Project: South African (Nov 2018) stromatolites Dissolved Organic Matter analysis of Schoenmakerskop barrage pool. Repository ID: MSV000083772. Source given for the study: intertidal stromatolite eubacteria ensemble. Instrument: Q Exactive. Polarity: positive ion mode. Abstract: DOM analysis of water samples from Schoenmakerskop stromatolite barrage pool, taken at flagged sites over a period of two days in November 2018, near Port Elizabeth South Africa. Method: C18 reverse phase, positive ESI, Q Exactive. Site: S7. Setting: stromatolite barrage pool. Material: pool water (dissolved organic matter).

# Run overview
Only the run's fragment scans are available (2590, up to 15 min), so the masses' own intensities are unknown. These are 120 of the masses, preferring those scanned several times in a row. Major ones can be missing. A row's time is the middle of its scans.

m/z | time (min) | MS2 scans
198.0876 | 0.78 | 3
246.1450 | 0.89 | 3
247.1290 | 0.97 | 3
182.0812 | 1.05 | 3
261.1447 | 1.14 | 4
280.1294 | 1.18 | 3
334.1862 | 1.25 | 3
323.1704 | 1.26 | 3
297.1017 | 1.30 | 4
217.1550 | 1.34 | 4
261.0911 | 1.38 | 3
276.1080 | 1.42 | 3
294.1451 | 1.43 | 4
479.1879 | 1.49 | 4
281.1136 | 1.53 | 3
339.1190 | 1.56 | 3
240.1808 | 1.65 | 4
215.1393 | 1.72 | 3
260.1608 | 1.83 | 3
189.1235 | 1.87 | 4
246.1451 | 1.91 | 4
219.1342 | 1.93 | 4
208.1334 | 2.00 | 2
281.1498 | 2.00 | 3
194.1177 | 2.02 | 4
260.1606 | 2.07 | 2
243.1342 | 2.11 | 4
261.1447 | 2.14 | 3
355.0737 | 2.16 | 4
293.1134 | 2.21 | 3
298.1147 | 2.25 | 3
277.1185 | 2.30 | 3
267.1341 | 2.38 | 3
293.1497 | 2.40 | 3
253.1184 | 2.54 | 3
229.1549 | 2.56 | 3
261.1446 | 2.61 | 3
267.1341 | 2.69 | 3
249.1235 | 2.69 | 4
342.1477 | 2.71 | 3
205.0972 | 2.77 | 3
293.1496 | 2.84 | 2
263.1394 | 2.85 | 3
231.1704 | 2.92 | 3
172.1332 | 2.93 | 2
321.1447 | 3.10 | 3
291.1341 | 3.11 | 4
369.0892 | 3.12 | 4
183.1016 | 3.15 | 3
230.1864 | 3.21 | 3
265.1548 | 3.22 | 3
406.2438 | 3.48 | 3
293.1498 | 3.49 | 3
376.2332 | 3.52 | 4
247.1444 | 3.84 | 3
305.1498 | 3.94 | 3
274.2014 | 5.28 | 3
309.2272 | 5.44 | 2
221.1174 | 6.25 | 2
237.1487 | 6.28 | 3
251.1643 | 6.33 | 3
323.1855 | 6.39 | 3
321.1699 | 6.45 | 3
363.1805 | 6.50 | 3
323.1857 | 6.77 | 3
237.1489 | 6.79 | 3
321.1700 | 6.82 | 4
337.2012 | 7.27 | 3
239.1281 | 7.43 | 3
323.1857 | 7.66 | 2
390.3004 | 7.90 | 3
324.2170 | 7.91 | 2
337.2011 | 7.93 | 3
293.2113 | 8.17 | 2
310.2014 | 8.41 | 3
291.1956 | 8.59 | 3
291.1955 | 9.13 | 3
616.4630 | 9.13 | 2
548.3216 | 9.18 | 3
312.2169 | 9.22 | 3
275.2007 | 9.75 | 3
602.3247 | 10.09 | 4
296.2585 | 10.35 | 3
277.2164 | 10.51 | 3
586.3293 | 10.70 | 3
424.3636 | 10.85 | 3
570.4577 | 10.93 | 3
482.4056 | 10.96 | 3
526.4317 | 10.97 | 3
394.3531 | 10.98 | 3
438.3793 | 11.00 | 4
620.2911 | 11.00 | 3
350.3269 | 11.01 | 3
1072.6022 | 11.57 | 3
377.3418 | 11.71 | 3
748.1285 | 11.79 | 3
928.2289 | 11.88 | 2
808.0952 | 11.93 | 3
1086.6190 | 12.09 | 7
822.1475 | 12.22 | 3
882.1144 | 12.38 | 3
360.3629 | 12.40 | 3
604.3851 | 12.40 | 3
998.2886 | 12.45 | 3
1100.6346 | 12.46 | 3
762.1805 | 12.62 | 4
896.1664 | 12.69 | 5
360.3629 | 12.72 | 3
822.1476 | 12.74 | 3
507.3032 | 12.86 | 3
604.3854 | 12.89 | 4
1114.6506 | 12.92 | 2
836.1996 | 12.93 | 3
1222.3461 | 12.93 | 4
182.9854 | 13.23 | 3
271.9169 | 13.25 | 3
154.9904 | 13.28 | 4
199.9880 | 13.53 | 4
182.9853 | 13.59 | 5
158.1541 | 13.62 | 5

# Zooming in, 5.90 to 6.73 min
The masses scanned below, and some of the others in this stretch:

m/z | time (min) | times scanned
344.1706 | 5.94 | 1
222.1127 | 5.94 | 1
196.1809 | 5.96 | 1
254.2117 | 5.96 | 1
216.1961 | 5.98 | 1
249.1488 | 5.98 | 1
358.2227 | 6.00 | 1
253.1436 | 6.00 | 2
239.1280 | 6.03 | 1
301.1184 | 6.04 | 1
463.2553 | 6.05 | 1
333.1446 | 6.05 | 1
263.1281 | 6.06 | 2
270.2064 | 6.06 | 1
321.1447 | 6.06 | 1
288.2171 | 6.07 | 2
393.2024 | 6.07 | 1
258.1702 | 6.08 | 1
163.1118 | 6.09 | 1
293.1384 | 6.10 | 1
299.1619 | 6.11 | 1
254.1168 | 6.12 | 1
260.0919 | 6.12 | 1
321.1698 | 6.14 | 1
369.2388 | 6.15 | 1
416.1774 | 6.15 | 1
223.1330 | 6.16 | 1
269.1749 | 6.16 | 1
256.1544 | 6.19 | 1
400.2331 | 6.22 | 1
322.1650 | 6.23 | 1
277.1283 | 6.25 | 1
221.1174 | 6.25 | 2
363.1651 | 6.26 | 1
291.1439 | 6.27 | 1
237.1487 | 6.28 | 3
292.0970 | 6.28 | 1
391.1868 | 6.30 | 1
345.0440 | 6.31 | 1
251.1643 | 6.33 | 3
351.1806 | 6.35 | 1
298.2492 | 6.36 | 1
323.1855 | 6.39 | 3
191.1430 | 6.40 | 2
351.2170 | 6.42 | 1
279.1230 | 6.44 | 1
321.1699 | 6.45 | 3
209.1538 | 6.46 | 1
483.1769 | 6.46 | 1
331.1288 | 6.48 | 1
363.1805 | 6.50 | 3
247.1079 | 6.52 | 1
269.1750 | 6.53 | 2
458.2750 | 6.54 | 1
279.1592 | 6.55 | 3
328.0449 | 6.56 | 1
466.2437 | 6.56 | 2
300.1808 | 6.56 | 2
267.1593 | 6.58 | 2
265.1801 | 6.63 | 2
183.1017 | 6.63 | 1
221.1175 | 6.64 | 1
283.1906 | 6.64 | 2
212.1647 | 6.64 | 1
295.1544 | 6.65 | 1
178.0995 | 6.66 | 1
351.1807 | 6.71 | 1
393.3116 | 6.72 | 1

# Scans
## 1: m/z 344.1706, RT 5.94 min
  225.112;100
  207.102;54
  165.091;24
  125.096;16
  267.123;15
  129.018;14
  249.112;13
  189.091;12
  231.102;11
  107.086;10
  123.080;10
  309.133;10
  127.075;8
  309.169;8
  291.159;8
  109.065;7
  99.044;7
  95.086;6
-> Likely formula C16H22O7 ([M+NH4]+, ion C16H26NO7+).
Fragment ions:
  95.086 = C7H11+
  99.044 = C5H7O2+
  107.086 = C8H11+
  109.065 = C7H9O+
  125.096 = C8H13O+
  127.075 = C7H11O2+
  129.018 = C5H5O4+
  165.091 = C10H13O2+
  189.091 = C12H13O2+
  207.102 = C12H15O3+
  225.112 = C12H17O4+
  231.102 = C14H15O3+
  249.112 = C14H17O4+
  267.123 = C14H19O5+ (C2H7NO2 lost)
  309.133 = C16H21O6+ (H2O + NH3 lost)

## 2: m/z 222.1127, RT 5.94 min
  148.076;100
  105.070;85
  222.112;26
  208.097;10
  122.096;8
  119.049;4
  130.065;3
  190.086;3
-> Likely formula C12H15NO3 ([M+H]+, ion C12H16NO3+).
Chance of each structure for C12H15NO3 [M+H]+:
  methyl 3-oxo-3-(2-phenylethylamino)propanoate, COC(=O)CC(=O)NCCc1ccccc1: 0.18
  O=C(O)CCC(=O)NCCc1ccccc1: 0.04
  not listed: 0.78
Fragment ions:
  105.070 = C8H9+
  122.096 = C8H12N+
  148.076 = C9H10NO+ (C3H6O2 lost)
  208.097 = C11H14NO3+ (CH2 lost)
  222.112 = C12H16NO3+ precursor

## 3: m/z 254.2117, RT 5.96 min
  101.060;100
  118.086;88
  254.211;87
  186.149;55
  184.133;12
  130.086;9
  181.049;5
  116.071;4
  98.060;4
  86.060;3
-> The ion is C15H28NO2+.
Fragment ions:
  101.060 = C5H9O2+
  116.071 = C5H10NO2+
  118.086 = C5H12NO2+
  130.086 = C6H12NO2+
  184.133 = C10H18NO2+ (C5H10 lost)
  186.149 = C10H20NO2+ (C5H8 lost)
  254.211 = C15H28NO2+ precursor

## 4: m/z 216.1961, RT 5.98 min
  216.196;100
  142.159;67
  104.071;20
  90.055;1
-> Likely formula C12H25NO2 ([M+H]+, ion C12H26NO2+). Likely class: Carboxylic acids and derivatives.
Fragment ions:
  104.071 = C4H10NO2+
  142.159 = C9H20N+ (C3H6O2 lost)
  216.196 = C12H26NO2+ precursor

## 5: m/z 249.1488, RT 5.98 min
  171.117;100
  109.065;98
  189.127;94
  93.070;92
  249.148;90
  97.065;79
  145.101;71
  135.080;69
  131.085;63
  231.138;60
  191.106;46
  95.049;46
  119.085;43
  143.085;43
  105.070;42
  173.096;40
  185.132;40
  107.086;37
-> The ion is C15H21O3+.
Fragment ions:
  93.070 = C7H9+
  95.049 = C6H7O+
  97.065 = C6H9O+
  105.070 = C8H9+
  107.086 = C8H11+
  109.065 = C7H9O+
  119.085 = C9H11+
  131.085 = C10H11+
  135.080 = C9H11O+
  143.085 = C11H11+
  145.101 = C11H13+
  171.117 = C13H15+ (C2H6O3 lost)
  173.096 = C12H13O+ (C3H8O2 lost)
  185.132 = C14H17+ (CH2O2 + H2O lost)
  189.127 = C13H17O+ (C2H4O2 lost)
  191.106 = C12H15O2+ (C3H6O lost)
  231.138 = C15H19O2+ (H2O lost)
  249.148 = C15H21O3+ precursor

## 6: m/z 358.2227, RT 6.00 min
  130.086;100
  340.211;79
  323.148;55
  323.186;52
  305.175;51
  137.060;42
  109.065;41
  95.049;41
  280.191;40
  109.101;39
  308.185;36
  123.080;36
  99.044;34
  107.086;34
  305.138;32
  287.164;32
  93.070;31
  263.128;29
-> The ion is C18H32NO6+.
Fragment ions:
  93.070 = C7H9+
  95.049 = C6H7O+
  99.044 = C5H7O2+
  107.086 = C8H11+
  109.065 = C7H9O+
  109.101 = C8H13+
  130.086 = C6H12NO2+
  137.060 = C8H9O2+
  263.128 = C15H19O4+
  280.191 = C16H26NO3+ (C2H6O3 lost)
  287.164 = C18H23O3+
  305.175 = C18H25O4+ (2 H2O + NH3 lost)
  308.185 = C17H26NO4+
  323.186 = C18H27O5+ (H2O + NH3 lost)
  340.211 = C18H30NO5+ (H2O lost)

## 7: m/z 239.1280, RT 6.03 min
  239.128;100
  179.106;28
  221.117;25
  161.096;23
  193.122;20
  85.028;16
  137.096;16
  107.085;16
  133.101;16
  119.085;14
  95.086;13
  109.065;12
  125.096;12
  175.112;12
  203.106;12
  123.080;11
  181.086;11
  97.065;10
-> Likely formula C13H18O4 ([M+H]+, ion C13H19O4+).
Fragment ions:
  85.028 = C4H5O2+
  95.086 = C7H11+
  97.065 = C6H9O+
  107.085 = C8H11+
  109.065 = C7H9O+
  119.085 = C9H11+
  125.096 = C8H13O+
  137.096 = C9H13O+
  161.096 = C11H13O+ (C2H6O3 lost)
  175.112 = C12H15O+ (CH2O2 + H2O lost)
  179.106 = C11H15O2+ (C2H4O2 lost)
  181.086 = C10H13O3+ (C3H6O lost)
  193.122 = C12H17O2+ (CH2O2 lost)
  203.106 = C13H15O2+ (2 H2O lost)
  221.117 = C13H17O3+ (H2O lost)
  239.128 = C13H19O4+ precursor

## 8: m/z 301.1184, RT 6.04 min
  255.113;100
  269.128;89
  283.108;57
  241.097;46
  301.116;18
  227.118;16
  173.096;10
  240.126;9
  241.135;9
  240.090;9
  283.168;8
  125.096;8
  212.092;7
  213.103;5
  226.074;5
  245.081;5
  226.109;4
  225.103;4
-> The ion is C16H17N2O4+.
Fragment ions:
  125.096 = C8H13O+
  173.096 = C12H13O+
  212.092 = C10H14NO4+ (C6H3N lost)
  213.103 = C13H13N2O+ (C3H4O3 lost)
  227.118 = C14H15N2O+ (C2H2O3 lost)
  241.097 = C14H13N2O2+ (C2H4O2 lost)
  245.081 = C14H13O4+ (C2H4N2 lost)
  255.113 = C15H15N2O2+ (CH2O2 lost)
  283.108 = C16H15N2O3+ (H2O lost)
  301.116 = C16H17N2O4+ precursor

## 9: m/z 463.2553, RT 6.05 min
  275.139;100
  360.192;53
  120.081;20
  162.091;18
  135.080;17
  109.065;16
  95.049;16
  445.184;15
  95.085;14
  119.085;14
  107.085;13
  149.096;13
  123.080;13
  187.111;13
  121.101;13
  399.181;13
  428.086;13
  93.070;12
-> Likely formula C23H34N4O6 ([M+H]+, ion C23H35N4O6+).
Fragment ions:
  93.070 = C7H9+
  95.049 = C6H7O+
  95.085 = C7H11+
  107.085 = C8H11+
  109.065 = C7H9O+
  119.085 = C9H11+
  120.081 = C8H10N+
  135.080 = C9H11O+
  149.096 = C10H13O+
  162.091 = C10H12NO+
  187.111 = C13H15O+
  275.139 = C15H19N2O3+
  360.192 = C19H26N3O4+

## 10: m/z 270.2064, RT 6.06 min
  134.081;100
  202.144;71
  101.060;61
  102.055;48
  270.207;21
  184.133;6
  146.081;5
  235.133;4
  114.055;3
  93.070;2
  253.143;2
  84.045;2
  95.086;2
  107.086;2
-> The ion is C15H28NO3+. Likely class: Carboxylic acids and derivatives.
Fragment ions:
  101.060 = C5H9O2+
  102.055 = C4H8NO2+
  134.081 = C5H12NO3+
  146.081 = C6H12NO3+
  184.133 = C10H18NO2+ (C5H10O lost)
  202.144 = C10H20NO3+ (C5H8 lost)
  270.207 = C15H28NO3+ precursor

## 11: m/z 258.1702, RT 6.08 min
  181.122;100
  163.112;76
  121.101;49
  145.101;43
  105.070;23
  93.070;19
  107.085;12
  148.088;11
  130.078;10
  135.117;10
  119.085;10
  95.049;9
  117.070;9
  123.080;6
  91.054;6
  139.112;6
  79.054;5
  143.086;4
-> The ion is C13H24NO4+.
Fragment ions:
  79.054 = C6H7+
  91.054 = C7H7+
  93.070 = C7H9+
  95.049 = C6H7O+
  105.070 = C8H9+
  107.085 = C8H11+
  117.070 = C9H9+
  119.085 = C9H11+
  130.078 = C10H10+•
  135.117 = C10H15+
  139.112 = C9H15O+
  145.101 = C11H13+
  148.088 = C10H12O+•
  163.112 = C11H15O+
  181.122 = C11H17O2+ (C2H7NO2 lost)

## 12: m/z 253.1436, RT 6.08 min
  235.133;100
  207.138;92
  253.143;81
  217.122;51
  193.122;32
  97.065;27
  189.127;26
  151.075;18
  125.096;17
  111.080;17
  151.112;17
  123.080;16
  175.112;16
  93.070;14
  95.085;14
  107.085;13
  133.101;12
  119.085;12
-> The ion is C14H21O4+.
Fragment ions:
  93.070 = C7H9+
  95.085 = C7H11+
  97.065 = C6H9O+
  107.085 = C8H11+
  111.080 = C7H11O+
  119.085 = C9H11+
  125.096 = C8H13O+
  151.075 = C9H11O2+
  151.112 = C10H15O+
  175.112 = C12H15O+ (C2H6O3 lost)
  189.127 = C13H17O+ (CH2O2 + H2O lost)
  193.122 = C12H17O2+ (C2H4O2 lost)
  207.138 = C13H19O2+ (CH2O2 lost)
  217.122 = C14H17O2+ (2 H2O lost)
  235.133 = C14H19O3+ (H2O lost)
  253.143 = C14H21O4+ precursor

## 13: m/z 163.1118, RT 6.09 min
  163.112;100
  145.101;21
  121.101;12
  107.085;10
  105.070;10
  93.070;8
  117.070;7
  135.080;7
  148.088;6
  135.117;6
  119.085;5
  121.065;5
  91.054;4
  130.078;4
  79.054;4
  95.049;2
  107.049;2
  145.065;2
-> The ion is C11H15O+.
Fragment ions:
  79.054 = C6H7+ (C5H8O lost)
  91.054 = C7H7+ (C4H8O lost)
  93.070 = C7H9+ (C4H6O lost)
  95.049 = C6H7O+ (C5H8 lost)
  105.070 = C8H9+ (C3H6O lost)
  107.049 = C7H7O+ (C4H8 lost)
  107.085 = C8H11+ (C3H4O lost)
  117.070 = C9H9+ (C2H6O lost)
  119.085 = C9H11+ (C2H4O lost)
  121.065 = C8H9O+ (C3H6 lost)
  130.078 = C10H10+•
  135.080 = C9H11O+ (C2H4 lost)
  135.117 = C10H15+ (CO lost)
  145.101 = C11H13+ (H2O lost)
  148.088 = C10H12O+•
  163.112 = C11H15O+ precursor

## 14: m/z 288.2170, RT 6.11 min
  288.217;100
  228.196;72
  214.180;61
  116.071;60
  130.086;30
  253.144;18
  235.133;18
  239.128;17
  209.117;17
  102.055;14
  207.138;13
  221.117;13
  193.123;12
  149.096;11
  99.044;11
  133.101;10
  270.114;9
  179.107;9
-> The ion is C15H30NO4+.
Fragment ions:
  99.044 = C5H7O2+
  102.055 = C4H8NO2+
  116.071 = C5H10NO2+
  130.086 = C6H12NO2+
  149.096 = C10H13O+
  193.123 = C12H17O2+
  207.138 = C13H19O2+
  214.180 = C12H24NO2+ (C3H6O2 lost)
  228.196 = C13H26NO2+ (C2H4O2 lost)
  288.217 = C15H30NO4+ precursor

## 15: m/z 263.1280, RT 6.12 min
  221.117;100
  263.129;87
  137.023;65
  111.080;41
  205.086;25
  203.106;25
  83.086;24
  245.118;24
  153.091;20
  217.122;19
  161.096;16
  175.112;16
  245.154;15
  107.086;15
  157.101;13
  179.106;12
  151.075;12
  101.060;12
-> The ion is C15H19O4+.
Fragment ions:
  83.086 = C6H11+
  101.060 = C5H9O2+
  107.086 = C8H11+
  111.080 = C7H11O+
  137.023 = C7H5O3+
  151.075 = C9H11O2+
  153.091 = C9H13O2+
  157.101 = C12H13+
  161.096 = C11H13O+
  175.112 = C12H15O+ (C3H4O3 lost)
  179.106 = C11H15O2+ (C4H4O2 lost)
  203.106 = C13H15O2+ (C2H4O2 lost)
  205.086 = C12H13O3+ (C3H6O lost)
  217.122 = C14H17O2+ (CH2O2 lost)
  221.117 = C13H17O3+ (C2H2O lost)
  245.118 = C15H17O3+ (H2O lost)
  263.129 = C15H19O4+ precursor

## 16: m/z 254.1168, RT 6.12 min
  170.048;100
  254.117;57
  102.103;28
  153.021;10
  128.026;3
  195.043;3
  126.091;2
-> Level 2: Proguanil | C11H16ClN5 | [M+H]+ | CC(C)N=C(N)N=C(N)Nc1ccc(Cl)cc1.
Fragment ions:
  102.103 = C4H12N3+
  128.026 = C6H7ClN+ (*Nc1ccc(Cl)cc1)
  153.021 = C7H6ClN2+
  170.048 = C7H9ClN3+ (*N=C(N)Nc1ccc(Cl)cc1)
  195.043 = C8H8ClN4+ (C3H9N lost)
  254.117 = C11H17ClN5+ precursor

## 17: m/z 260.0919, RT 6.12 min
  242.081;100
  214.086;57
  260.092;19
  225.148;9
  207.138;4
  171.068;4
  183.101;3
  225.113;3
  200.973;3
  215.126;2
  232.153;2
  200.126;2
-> Likely formula C14H13NO4 ([M+H]+, ion C14H14NO4+).
Fragment ions:
  214.086 = C13H12NO2+ (CH2O2 lost)
  242.081 = C14H12NO3+ (H2O lost)
  260.092 = C14H14NO4+ precursor

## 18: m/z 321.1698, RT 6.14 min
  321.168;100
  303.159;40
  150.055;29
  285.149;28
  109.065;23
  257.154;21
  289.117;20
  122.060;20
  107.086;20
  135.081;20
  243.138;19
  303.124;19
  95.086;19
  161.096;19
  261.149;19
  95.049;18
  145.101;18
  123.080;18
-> The ion is C18H25O5+.
Fragment ions:
  95.049 = C6H7O+
  95.086 = C7H11+
  107.086 = C8H11+
  109.065 = C7H9O+
  135.081 = C9H11O+
  145.101 = C11H13+
  161.096 = C11H13O+
  243.138 = C16H19O2+ (C2H6O3 lost)
  257.154 = C17H21O2+ (CH2O2 + H2O lost)
  261.149 = C16H21O3+ (C2H4O2 lost)
  285.149 = C18H21O3+ (2 H2O lost)
  303.159 = C18H23O4+ (H2O lost)
  321.168 = C18H25O5+ precursor

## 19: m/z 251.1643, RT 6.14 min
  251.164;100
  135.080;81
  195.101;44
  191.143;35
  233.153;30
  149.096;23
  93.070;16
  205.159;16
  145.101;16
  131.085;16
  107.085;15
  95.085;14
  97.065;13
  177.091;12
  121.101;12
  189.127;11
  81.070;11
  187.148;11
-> The ion is C15H23O3+.
Fragment ions:
  81.070 = C6H9+
  93.070 = C7H9+
  95.085 = C7H11+
  97.065 = C6H9O+
  107.085 = C8H11+
  131.085 = C10H11+
  135.080 = C9H11O+
  145.101 = C11H13+
  149.096 = C10H13O+
  177.091 = C11H13O2+ (C4H10O lost)
  187.148 = C14H19+ (CH2O2 + H2O lost)
  189.127 = C13H17O+ (C2H6O2 lost)
  191.143 = C13H19O+ (C2H4O2 lost)
  195.101 = C11H15O3+ (C4H8 lost)
  205.159 = C14H21O+ (CH2O2 lost)
  233.153 = C15H21O2+ (H2O lost)
  251.164 = C15H23O3+ precursor

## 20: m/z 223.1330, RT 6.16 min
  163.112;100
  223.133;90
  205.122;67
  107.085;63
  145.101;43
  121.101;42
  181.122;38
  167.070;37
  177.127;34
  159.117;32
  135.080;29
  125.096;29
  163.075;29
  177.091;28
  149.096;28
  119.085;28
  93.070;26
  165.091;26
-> The ion is C13H19O3+.
Fragment ions:
  93.070 = C7H9+
  107.085 = C8H11+
  119.085 = C9H11+
  125.096 = C8H13O+ (C5H6O2 lost)
  135.080 = C9H11O+ (C4H8O2 lost)
  145.101 = C11H13+ (C2H6O3 lost)
  149.096 = C10H13O+ (C3H6O2 lost)
  159.117 = C12H15+ (CH2O2 + H2O lost)
  163.075 = C10H11O2+ (C3H8O lost)
  163.112 = C11H15O+ (C2H4O2 lost)
  165.091 = C10H13O2+ (C3H6O lost)
  167.070 = C9H11O3+ (C4H8 lost)
  177.091 = C11H13O2+ (C2H6O lost)
  177.127 = C12H17O+ (CH2O2 lost)
  181.122 = C11H17O2+ (C2H2O lost)
  205.122 = C13H17O2+ (H2O lost)
  223.133 = C13H19O3+ precursor

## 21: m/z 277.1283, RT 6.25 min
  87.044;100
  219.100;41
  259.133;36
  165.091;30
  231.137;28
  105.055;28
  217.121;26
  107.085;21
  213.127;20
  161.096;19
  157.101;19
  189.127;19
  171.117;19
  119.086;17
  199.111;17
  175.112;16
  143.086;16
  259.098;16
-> Tentative composition C12H21O7+.
Chance of each structure for C12H20O7 [M+H]+:
  3R-[3R-(3R-Hydroxybutyryloxy)-butyryloxy)buteric acid, CC(O)CC(=O)OC(C)CC(=O)OC(C)CC(=O)O: 0.38
  not listed: 0.62
Fragment ions:
  87.044 = C4H7O2+
  105.055 = C4H9O3+
  107.085 = C8H11+
  119.086 = C9H11+
  143.086 = C11H11+
  161.096 = C11H13O+
  165.091 = C10H13O2+

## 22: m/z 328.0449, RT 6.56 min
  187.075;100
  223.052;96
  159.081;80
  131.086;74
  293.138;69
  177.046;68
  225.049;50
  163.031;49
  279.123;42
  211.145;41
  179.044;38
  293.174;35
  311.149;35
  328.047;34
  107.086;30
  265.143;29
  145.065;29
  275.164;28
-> Small ions: 107.086 C8H11+.

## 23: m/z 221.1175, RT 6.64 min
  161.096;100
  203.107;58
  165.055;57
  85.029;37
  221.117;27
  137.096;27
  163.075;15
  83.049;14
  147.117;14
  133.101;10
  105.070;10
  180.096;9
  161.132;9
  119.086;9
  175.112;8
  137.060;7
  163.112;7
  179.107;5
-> The ion is C13H17O3+.
Fragment ions:
  83.049 = C5H7O+
  85.029 = C4H5O2+
  105.070 = C8H9+
  119.086 = C9H11+
  137.060 = C8H9O2+ (C5H8O lost)
  137.096 = C9H13O+ (C4H4O2 lost)
  147.117 = C11H15+ (C2H2O3 lost)
  161.096 = C11H13O+ (C2H4O2 lost)
  163.075 = C10H11O2+ (C3H6O lost)
  163.112 = C11H15O+ (C2H2O2 lost)
  165.055 = C9H9O3+ (C4H8 lost)
  175.112 = C12H15O+ (CH2O2 lost)
  179.107 = C11H15O2+ (C2H2O lost)
  203.107 = C13H15O2+ (H2O lost)
  221.117 = C13H17O3+ precursor

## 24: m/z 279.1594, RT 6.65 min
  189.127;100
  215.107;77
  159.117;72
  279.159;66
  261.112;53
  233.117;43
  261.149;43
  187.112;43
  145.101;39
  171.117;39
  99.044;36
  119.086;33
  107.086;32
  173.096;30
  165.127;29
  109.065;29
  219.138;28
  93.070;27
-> The ion is C16H23O4+.
Fragment ions:
  93.070 = C7H9+
  99.044 = C5H7O2+
  107.086 = C8H11+
  109.065 = C7H9O+
  119.086 = C9H11+
  145.101 = C11H13+
  159.117 = C12H15+
  165.127 = C11H17O+
  171.117 = C13H15+
  173.096 = C12H13O+
  187.112 = C13H15O+ (C3H8O3 lost)
  189.127 = C13H17O+ (C3H6O3 lost)
  215.107 = C14H15O2+
  219.138 = C14H19O2+ (C2H4O2 lost)
  233.117 = C14H17O3+ (C2H6O lost)
  261.149 = C16H21O3+ (H2O lost)
  279.159 = C16H23O4+ precursor

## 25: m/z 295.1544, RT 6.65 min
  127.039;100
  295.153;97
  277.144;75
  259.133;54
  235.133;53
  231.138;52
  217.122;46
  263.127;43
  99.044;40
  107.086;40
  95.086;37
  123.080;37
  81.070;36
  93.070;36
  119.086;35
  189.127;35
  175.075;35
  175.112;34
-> The ion is C16H23O5+.
Fragment ions:
  81.070 = C6H9+
  93.070 = C7H9+
  95.086 = C7H11+
  99.044 = C5H7O2+
  107.086 = C8H11+
  119.086 = C9H11+
  127.039 = C6H7O3+
  175.075 = C11H11O2+
  175.112 = C12H15O+
  189.127 = C13H17O+
  217.122 = C14H17O2+ (C2H6O3 lost)
  231.138 = C15H19O2+ (CH2O2 + H2O lost)
  235.133 = C14H19O3+ (C2H4O2 lost)
  259.133 = C16H19O3+ (2 H2O lost)
  263.127 = C15H19O4+ (CH4O lost)
  277.144 = C16H21O4+ (H2O lost)
  295.153 = C16H23O5+ precursor

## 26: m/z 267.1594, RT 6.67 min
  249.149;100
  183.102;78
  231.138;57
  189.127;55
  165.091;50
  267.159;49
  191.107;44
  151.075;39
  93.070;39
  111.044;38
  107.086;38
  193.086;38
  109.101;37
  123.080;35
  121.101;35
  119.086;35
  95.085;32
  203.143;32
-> The ion is C15H23O4+.
Fragment ions:
  93.070 = C7H9+
  95.085 = C7H11+
  107.086 = C8H11+
  109.101 = C8H13+
  111.044 = C6H7O2+
  119.086 = C9H11+
  151.075 = C9H11O2+
  165.091 = C10H13O2+
  183.102 = C10H15O3+ (C5H8O lost)
  189.127 = C13H17O+ (C2H6O3 lost)
  191.107 = C12H15O2+ (C3H8O2 lost)
  193.086 = C11H13O3+ (C4H10O lost)
  203.143 = C14H19O+ (CH2O2 + H2O lost)
  231.138 = C15H19O2+ (2 H2O lost)
  249.149 = C15H21O3+ (H2O lost)
  267.159 = C15H23O4+ precursor

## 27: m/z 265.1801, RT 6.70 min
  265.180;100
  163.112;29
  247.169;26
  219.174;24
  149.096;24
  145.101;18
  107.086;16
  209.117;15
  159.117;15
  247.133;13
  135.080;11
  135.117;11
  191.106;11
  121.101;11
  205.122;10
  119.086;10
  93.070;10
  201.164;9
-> The ion is C16H25O3+.
Fragment ions:
  93.070 = C7H9+
  107.086 = C8H11+
  119.086 = C9H11+
  135.080 = C9H11O+
  135.117 = C10H15+
  145.101 = C11H13+
  149.096 = C10H13O+
  159.117 = C12H15+
  163.112 = C11H15O+
  191.106 = C12H15O2+ (C4H10O lost)
  201.164 = C15H21+ (CH2O2 + H2O lost)
  205.122 = C13H17O2+ (C3H8O lost)
  209.117 = C12H17O3+ (C4H8 lost)
  219.174 = C15H23O+ (CH2O2 lost)
  247.169 = C16H23O2+ (H2O lost)
  265.180 = C16H25O3+ precursor

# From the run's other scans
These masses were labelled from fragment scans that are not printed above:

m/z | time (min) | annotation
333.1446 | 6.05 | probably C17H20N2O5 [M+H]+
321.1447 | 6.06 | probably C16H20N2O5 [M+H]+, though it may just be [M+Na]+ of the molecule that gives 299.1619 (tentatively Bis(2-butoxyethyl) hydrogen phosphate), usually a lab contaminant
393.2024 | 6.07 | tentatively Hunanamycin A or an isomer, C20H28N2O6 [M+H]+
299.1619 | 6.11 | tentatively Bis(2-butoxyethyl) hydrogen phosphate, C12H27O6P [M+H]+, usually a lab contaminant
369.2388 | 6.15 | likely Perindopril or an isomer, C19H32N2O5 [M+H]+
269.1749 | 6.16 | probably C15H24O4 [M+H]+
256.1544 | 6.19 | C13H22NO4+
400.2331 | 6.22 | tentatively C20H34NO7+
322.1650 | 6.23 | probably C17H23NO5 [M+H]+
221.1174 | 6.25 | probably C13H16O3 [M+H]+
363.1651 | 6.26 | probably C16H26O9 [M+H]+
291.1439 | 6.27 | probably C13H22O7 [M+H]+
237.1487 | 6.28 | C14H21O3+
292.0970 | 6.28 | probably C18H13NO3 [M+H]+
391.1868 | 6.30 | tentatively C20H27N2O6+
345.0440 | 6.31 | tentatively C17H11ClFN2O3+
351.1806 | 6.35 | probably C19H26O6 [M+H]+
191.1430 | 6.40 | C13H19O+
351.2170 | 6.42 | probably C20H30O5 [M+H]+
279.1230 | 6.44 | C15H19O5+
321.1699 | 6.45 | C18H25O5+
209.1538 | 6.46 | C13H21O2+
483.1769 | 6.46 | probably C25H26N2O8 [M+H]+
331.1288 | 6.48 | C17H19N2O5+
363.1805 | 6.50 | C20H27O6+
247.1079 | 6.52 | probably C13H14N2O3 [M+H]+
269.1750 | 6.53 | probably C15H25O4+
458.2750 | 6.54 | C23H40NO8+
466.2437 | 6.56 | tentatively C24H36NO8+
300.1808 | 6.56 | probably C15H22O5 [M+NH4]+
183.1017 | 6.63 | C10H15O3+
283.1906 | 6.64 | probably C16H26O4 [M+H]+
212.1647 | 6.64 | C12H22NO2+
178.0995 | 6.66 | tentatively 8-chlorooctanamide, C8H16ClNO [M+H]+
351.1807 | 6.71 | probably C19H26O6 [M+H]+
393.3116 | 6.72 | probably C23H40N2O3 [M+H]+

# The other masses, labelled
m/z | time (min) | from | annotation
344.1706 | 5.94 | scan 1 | probably C16H22O7 [M+NH4]+
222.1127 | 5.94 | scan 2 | probably C12H15NO3 [M+H]+
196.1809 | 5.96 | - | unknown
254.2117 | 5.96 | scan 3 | C15H28NO2+
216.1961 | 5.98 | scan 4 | probably C12H25NO2 [M+H]+
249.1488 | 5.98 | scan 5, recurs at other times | C15H21O3+ (perhaps background, or a peak's tail)
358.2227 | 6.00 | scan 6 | C18H32NO6+
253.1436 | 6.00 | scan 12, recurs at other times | C14H21O4+ (perhaps background, or a peak's tail)
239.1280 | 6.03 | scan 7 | probably C13H18O4 [M+H]+
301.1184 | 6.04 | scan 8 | C16H17N2O4+
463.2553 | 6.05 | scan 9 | probably C23H34N4O6 [M+H]+
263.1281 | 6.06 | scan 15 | C15H19O4+
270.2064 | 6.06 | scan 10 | C15H28NO3+
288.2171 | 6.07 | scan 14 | C15H30NO4+
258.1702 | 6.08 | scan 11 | C13H24NO4+
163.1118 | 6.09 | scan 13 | C11H15O+
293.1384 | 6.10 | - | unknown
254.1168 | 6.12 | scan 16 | putatively Proguanil, C11H16ClN5 [M+H]+
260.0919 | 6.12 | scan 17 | probably C14H13NO4 [M+H]+
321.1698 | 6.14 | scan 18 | C18H25O5+
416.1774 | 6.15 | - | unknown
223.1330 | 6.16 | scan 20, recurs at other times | C13H19O3+ (perhaps background, or a peak's tail)
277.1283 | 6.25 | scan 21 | tentatively C12H21O7+
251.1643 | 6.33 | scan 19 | C15H23O3+
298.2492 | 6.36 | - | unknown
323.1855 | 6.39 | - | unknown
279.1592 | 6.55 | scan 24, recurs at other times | C16H23O4+ (perhaps background, or a peak's tail)
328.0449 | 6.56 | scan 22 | unknown
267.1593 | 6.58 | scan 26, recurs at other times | C15H23O4+ (perhaps background, or a peak's tail)
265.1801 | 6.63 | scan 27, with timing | probably [M+H-H2O]+ of the molecule that gives 283.1906 (C16H26O4)
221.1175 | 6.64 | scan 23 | C13H17O3+
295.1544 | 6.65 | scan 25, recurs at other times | C16H23O5+ (perhaps background, or a peak's tail)

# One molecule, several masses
- At 6.64 min, 2 masses probably come from one molecule, C16H26O4: 283.1906 [M+H]+ and 265.1801 [M+H-H2O]+.